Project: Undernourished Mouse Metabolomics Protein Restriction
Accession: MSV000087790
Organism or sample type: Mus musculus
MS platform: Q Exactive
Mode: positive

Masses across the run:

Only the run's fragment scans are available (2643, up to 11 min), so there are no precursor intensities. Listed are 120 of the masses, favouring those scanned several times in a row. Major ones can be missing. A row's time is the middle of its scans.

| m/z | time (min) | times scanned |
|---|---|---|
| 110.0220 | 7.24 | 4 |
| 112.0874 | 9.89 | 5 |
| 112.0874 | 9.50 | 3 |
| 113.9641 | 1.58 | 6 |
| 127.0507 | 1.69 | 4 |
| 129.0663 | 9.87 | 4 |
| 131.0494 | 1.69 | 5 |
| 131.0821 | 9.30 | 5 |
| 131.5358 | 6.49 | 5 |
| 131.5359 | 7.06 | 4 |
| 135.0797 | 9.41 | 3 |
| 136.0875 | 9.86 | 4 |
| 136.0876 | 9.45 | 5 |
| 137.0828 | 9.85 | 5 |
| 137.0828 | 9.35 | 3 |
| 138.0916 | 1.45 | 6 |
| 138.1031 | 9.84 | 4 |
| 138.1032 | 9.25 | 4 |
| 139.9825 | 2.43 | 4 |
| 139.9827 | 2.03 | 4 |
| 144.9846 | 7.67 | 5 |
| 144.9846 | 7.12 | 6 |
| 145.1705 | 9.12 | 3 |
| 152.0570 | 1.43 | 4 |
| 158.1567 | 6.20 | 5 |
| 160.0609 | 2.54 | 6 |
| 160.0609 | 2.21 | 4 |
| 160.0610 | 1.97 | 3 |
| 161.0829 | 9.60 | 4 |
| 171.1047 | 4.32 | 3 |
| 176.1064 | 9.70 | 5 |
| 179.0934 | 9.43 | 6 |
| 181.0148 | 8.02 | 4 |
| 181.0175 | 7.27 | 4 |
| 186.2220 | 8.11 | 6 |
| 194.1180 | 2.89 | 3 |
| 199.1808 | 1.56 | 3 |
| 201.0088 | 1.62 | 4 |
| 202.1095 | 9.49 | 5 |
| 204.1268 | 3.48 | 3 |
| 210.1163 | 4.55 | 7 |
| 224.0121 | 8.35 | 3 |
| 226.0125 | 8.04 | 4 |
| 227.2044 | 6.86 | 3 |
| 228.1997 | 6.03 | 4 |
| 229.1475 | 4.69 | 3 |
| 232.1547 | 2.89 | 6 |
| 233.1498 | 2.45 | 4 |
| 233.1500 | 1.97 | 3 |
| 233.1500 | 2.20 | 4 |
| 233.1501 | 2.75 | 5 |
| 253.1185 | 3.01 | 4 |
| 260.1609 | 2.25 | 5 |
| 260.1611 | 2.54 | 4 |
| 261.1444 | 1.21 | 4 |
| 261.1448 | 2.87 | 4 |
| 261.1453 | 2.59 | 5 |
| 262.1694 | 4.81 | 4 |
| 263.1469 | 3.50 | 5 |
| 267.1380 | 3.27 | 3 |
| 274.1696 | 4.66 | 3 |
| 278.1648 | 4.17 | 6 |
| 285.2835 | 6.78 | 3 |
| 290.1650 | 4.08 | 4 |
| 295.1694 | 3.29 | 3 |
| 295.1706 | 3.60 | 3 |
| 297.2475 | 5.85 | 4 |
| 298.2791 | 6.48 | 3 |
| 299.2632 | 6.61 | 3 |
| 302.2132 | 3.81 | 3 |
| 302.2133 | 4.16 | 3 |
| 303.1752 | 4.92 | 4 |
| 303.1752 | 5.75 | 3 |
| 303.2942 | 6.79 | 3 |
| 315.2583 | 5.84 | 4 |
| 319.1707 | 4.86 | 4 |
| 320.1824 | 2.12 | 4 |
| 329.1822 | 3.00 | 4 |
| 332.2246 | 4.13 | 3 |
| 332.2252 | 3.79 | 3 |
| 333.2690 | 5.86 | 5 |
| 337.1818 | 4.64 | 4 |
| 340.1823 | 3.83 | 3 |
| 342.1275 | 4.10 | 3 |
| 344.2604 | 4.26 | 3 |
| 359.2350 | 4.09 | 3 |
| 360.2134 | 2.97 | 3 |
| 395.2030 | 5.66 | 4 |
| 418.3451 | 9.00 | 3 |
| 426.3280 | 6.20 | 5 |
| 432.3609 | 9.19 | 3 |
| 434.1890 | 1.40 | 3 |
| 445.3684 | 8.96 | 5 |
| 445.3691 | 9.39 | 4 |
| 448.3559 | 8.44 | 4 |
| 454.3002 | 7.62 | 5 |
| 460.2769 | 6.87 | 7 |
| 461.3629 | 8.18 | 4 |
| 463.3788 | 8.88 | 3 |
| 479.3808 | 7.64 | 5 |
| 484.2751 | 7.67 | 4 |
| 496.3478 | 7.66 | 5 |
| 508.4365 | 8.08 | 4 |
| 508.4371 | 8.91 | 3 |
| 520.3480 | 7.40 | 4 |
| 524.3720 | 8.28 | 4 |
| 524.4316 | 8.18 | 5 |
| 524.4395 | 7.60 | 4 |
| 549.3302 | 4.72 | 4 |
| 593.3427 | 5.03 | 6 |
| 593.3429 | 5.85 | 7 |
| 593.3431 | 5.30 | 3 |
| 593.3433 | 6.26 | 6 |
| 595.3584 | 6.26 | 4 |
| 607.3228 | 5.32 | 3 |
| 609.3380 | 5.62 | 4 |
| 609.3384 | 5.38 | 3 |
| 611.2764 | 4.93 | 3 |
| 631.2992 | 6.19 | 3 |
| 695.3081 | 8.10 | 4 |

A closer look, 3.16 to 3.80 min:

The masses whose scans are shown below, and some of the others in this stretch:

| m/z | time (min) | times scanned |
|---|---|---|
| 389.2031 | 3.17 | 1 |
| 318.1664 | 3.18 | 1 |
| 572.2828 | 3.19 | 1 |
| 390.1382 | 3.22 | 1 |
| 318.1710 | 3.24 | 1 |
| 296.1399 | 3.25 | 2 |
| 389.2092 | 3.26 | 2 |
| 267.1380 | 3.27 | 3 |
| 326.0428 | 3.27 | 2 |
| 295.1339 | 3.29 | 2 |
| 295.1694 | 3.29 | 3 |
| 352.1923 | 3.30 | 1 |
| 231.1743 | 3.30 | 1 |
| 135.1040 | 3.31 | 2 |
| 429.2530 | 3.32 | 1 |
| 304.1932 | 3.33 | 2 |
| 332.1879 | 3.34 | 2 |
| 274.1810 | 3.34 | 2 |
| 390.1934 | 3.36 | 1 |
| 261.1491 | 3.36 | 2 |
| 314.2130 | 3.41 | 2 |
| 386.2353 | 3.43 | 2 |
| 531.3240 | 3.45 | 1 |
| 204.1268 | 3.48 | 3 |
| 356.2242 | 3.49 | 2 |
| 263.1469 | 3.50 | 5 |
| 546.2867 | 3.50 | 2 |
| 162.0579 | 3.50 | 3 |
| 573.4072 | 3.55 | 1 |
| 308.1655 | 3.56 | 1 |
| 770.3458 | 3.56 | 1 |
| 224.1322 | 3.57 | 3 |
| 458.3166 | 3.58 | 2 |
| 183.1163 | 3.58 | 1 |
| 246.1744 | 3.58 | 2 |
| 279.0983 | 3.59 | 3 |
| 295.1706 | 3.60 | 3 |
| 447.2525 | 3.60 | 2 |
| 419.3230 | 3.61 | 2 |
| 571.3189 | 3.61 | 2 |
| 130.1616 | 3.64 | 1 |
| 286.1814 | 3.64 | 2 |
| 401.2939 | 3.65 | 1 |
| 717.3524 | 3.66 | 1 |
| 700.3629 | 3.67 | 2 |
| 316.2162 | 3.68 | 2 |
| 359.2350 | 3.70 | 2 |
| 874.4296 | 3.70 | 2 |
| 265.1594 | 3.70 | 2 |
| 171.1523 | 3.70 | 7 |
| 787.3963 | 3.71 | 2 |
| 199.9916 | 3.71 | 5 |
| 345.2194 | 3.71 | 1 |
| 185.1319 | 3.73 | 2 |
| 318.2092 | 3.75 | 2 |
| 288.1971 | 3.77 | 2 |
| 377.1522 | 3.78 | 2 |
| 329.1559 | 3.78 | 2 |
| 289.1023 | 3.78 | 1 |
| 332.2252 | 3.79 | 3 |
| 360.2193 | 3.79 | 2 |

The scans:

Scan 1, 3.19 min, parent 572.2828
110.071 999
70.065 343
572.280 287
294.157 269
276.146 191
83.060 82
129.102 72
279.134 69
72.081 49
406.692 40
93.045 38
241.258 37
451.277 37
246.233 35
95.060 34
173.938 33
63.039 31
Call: Likely formula C27H37N7O7 ([M+H]+, ion C27H38N7O7+).
Peak formulas, by exact mass: m/z 70.065 C4H8N+; m/z 72.081 C4H10N+; m/z 83.060 C4H7N2+; m/z 110.071 C5H8N3+; m/z 129.102 C6H13N2O+; m/z 572.280 precursor
Ranked candidates for C27H37N7O7 [M+H]+: CC(C)C(NC(=O)CN)C(=O)NC(Cc1cnc[nH]1)C(=O)N1CCCC1C(=O)NC(Cc1ccc(O)cc1)C(=O)O (in silico) (0.22); something else (0.78)

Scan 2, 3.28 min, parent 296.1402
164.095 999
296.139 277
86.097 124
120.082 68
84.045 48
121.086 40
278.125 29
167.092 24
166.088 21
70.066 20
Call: Ion C17H18N3O2+; neutral C17H17N3O2, RDBE 11; structure open.
Peak formulas, by exact mass: m/z 84.045 C4H6NO+; m/z 86.097 C5H12N+; m/z 164.095 C9H12N2O+•; m/z 296.139 precursor

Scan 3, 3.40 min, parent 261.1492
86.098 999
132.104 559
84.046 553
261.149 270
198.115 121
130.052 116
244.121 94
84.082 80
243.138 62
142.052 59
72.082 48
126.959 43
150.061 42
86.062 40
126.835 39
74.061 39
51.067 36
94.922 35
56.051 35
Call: Small ions: 86.098 C5H12N+, 84.082 C5H10N+. Commonly read as 86.098 (leucine or isoleucine immonium), though other structures fit. No formula scored well. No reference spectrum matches.

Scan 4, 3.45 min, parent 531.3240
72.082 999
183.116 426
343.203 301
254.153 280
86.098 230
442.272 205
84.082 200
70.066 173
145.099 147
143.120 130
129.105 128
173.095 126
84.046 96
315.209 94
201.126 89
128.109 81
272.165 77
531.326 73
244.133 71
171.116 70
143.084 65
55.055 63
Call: Small ions: 72.082 C4H10N+, 70.066 C4H8N+, 55.055 C4H7+. Commonly read as 70.066 (proline immonium), though other structures fit. No formula scored well. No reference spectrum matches.

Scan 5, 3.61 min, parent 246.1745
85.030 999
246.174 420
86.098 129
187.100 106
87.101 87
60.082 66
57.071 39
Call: Losses from the precursor: C3H9N to 187.100. Small ions: 60.082 C3H10N+. No formula scored well. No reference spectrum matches.

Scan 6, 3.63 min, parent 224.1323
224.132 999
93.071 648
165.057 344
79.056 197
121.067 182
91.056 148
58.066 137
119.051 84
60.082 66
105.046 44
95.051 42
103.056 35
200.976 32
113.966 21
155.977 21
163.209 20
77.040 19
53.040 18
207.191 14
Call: Losses from the precursor: C3H9N to 165.057. Small ions: 60.082 C3H10N+, 58.066 C3H8N+. No formula scored well. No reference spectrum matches.

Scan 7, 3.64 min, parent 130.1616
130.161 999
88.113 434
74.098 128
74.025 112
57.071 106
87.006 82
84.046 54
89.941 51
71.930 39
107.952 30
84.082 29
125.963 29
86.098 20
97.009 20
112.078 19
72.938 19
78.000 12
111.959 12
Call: Losses from the precursor: C3H6 to 88.113. Small ions: 74.098 C4H12N+, 57.071 C4H9+. No formula scored well. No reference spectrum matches.

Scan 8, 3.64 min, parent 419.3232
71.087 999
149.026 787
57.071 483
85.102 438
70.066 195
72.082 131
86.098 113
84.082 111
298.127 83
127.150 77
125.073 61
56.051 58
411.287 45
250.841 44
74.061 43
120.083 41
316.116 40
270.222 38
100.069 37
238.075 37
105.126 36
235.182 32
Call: Small ions: 86.098 C5H12N+, 85.102 C6H13+, 72.082 C4H10N+, 71.087 C5H11+, 70.066 C4H8N+, 57.071 C4H9+, 56.051 C3H6N+. Commonly read as 70.066 (proline immonium), though other structures fit. No formula scored well. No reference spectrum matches.

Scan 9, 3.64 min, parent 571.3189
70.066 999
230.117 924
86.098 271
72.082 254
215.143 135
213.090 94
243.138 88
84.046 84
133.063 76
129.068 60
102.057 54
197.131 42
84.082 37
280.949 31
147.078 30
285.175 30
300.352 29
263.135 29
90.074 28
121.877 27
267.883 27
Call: Small ions: 84.046 C4H6NO+, 72.082 C4H10N+, 70.066 C4H8N+. Commonly read as 70.066 (proline immonium), though other structures fit. No formula scored well. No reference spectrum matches.

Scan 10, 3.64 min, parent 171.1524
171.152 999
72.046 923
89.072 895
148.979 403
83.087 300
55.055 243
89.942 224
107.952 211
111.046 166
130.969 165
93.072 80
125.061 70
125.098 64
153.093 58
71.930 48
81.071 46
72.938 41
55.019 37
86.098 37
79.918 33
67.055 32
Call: Small ions: 83.087 C6H11+. No formula scored well. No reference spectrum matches.

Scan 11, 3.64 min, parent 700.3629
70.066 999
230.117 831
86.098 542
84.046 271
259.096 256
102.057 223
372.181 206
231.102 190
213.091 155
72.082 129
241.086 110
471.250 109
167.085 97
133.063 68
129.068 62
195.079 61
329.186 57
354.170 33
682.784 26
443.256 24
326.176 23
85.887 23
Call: Small ions: 84.046 C4H6NO+, 72.082 C4H10N+, 70.066 C4H8N+. Commonly read as 84.046 (glutamate or glutamine fragment), 70.066 (proline immonium), though other structures fit. No formula scored well. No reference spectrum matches.

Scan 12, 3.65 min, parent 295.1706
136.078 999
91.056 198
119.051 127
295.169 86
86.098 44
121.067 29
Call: No formula scored well. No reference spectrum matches.

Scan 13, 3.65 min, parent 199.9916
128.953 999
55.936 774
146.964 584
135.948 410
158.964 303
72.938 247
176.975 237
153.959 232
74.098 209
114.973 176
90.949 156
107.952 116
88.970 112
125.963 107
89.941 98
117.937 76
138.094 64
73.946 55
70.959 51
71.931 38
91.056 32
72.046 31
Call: Likely inorganic or metal-containing ion.

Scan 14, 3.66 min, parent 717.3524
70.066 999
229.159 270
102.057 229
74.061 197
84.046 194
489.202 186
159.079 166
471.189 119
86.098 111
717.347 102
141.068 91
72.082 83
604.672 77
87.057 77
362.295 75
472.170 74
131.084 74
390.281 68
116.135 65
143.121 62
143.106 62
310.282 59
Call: Small ions: 86.098 C5H12N+, 84.046 C4H6NO+, 74.061 C3H8NO+, 72.082 C4H10N+, 70.066 C4H8N+. Commonly read as 84.046 (glutamate or glutamine fragment), 70.066 (proline immonium), though other structures fit. No formula scored well. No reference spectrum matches.

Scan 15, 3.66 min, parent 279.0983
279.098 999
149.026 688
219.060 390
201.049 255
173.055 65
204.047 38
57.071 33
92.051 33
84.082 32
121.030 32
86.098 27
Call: Best ion formula, uncertain: C13H15N2O5+. This spectrum alone may not be enough to confirm it.
Peak formulas, by exact mass: m/z 57.071 C4H9+; m/z 84.082 C5H10N+; m/z 173.055 C6H9N2O4+; m/z 201.049 C7H9N2O5+ loss of C6H6; m/z 279.098 precursor

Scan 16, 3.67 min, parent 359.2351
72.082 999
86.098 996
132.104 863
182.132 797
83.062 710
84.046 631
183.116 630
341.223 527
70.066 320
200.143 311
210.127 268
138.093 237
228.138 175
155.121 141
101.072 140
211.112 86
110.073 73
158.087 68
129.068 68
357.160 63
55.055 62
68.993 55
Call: Losses from the precursor: H2O to 341.223. Small ions: 72.082 C4H10N+, 70.066 C4H8N+, 55.055 C4H7+. Commonly read as 70.066 (proline immonium), though other structures fit. No formula scored well. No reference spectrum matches.

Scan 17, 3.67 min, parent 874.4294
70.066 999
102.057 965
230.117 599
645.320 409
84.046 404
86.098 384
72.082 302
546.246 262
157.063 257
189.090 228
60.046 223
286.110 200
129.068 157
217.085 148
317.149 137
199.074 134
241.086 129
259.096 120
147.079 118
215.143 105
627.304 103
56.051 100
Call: Small ions: 72.082 C4H10N+, 70.066 C4H8N+, 60.046 C2H6NO+, 56.051 C3H6N+. Commonly read as 70.066 (proline immonium), though other structures fit. No formula scored well. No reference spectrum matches.

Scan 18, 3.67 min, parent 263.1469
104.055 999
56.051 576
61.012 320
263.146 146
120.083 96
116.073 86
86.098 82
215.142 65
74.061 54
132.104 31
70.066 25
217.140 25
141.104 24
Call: Small ions: 56.051 C3H6N+. No formula scored well. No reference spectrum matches.

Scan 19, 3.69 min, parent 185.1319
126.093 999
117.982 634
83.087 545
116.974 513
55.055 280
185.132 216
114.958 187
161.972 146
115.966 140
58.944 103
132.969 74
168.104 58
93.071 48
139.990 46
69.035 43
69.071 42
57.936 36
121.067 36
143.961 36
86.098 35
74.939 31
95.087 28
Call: Small ions: 83.087 C6H11+, 55.055 C4H7+. No formula scored well. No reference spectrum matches.

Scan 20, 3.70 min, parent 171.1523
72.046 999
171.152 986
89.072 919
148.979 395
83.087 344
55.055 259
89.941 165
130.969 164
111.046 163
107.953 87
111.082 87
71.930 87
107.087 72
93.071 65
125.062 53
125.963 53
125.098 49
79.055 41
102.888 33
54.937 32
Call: Small ions: 83.087 C6H11+, 72.046 C3H6NO+, 55.055 C4H7+. No formula scored well. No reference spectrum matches.

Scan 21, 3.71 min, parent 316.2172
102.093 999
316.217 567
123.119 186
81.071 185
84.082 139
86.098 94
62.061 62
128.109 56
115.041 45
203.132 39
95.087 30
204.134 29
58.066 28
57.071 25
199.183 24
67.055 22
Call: Small ions: 86.098 C5H12N+, 84.082 C5H10N+, 81.071 C6H9+, 62.061 C2H8NO+. No formula scored well. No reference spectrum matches.

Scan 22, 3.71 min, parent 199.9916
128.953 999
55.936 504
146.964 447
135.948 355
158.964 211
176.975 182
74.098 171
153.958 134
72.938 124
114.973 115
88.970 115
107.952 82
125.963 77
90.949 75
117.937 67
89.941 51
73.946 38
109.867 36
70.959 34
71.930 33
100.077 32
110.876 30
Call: Likely inorganic or metal-containing ion.

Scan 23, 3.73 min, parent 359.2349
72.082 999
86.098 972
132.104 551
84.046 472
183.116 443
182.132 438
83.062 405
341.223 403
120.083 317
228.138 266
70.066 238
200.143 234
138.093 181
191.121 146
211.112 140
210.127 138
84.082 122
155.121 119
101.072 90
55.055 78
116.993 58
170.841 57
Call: Losses from the precursor: H2O to 341.223. Small ions: 84.082 C5H10N+, 72.082 C4H10N+, 70.066 C4H8N+, 55.055 C4H7+. Commonly read as 70.066 (proline immonium), though other structures fit. No formula scored well. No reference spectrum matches.

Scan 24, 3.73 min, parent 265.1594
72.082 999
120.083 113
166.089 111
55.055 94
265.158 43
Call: Best ion formula, uncertain: C11H25N2O3S+.
Peak formulas, by exact mass: m/z 55.055 C4H7+; m/z 72.082 C4H10N+; m/z 166.089 C6H16NO2S+ loss of C5H9NO; m/z 265.158 precursor

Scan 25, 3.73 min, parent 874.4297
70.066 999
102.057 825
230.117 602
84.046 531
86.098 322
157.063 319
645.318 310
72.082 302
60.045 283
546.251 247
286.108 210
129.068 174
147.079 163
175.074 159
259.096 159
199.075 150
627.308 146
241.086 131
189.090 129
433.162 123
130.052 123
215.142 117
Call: Small ions: 86.098 C5H12N+, 84.046 C4H6NO+, 72.082 C4H10N+, 70.066 C4H8N+, 60.045 C2H6NO+. Commonly read as 86.098 (leucine or isoleucine immonium), 84.046 (glutamate or glutamine fragment), 70.066 (proline immonium), though other structures fit. No formula scored well. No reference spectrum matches.

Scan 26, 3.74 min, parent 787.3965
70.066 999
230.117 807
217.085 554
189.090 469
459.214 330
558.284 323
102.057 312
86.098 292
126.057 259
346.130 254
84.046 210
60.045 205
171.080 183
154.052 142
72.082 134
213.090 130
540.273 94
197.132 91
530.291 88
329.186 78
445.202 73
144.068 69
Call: Small ions: 86.098 C5H12N+, 72.082 C4H10N+, 70.066 C4H8N+, 60.045 C2H6NO+. Commonly read as 86.098 (leucine or isoleucine immonium), 70.066 (proline immonium), though other structures fit. No formula scored well. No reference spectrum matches.

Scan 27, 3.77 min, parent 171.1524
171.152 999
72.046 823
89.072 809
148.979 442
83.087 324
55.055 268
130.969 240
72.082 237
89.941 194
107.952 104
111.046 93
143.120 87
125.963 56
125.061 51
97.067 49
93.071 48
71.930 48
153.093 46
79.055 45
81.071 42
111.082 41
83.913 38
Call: Losses from the precursor: C2H4 to 143.120. Small ions: 83.087 C6H11+, 81.071 C6H9+, 55.055 C4H7+. No formula scored well. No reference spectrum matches.

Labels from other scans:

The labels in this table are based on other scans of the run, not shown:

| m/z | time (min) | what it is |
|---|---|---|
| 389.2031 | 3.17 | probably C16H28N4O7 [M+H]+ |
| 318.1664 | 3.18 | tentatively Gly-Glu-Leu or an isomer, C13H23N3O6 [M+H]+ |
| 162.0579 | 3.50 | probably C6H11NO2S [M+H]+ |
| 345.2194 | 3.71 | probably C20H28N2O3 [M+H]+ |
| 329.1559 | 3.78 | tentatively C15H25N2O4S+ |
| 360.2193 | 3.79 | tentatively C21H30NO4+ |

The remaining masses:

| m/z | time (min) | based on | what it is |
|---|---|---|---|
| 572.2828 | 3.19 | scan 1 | probably C27H37N7O7 [M+H]+ |
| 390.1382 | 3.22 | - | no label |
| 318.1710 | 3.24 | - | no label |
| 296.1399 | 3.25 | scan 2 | C17H18N3O2+ |
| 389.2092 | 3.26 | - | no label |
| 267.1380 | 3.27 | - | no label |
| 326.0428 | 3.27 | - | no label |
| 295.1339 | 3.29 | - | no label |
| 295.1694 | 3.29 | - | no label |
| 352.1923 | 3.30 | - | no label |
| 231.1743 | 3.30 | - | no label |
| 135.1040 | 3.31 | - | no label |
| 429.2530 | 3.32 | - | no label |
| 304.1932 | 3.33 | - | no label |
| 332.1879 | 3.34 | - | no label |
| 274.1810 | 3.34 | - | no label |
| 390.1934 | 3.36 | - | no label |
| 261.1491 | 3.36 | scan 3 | no label |
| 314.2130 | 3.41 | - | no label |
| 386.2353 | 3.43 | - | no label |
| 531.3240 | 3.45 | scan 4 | no label |
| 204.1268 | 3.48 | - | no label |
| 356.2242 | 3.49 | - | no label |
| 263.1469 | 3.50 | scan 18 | no label |
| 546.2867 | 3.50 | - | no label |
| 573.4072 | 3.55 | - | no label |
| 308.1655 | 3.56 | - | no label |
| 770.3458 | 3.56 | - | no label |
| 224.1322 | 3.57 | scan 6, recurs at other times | no label (perhaps background, or a peak's tail) |
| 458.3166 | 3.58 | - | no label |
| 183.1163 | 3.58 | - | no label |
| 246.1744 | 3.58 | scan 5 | no label |
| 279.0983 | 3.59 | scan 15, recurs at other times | tentatively C13H15N2O5+ (perhaps background, or a peak's tail) |
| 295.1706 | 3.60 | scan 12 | no label |
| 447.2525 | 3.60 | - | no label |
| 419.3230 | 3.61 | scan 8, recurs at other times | no label (perhaps background, or a peak's tail) |
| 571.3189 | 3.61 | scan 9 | no label |
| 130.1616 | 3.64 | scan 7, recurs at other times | no label (perhaps background, or a peak's tail) |
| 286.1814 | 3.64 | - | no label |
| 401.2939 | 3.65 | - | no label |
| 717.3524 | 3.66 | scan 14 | no label |
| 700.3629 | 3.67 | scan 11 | no label |
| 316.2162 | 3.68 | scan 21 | no label |
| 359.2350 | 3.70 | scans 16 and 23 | no label |
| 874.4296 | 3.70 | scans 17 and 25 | no label |
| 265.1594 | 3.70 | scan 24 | tentatively C11H25N2O3S+ |
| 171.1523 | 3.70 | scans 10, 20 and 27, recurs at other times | no label (perhaps background, or a peak's tail) |
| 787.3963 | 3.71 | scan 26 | no label |
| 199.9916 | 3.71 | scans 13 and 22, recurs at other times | probably an inorganic or metal-containing ion (perhaps background, or a peak's tail) |
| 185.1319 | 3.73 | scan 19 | no label |
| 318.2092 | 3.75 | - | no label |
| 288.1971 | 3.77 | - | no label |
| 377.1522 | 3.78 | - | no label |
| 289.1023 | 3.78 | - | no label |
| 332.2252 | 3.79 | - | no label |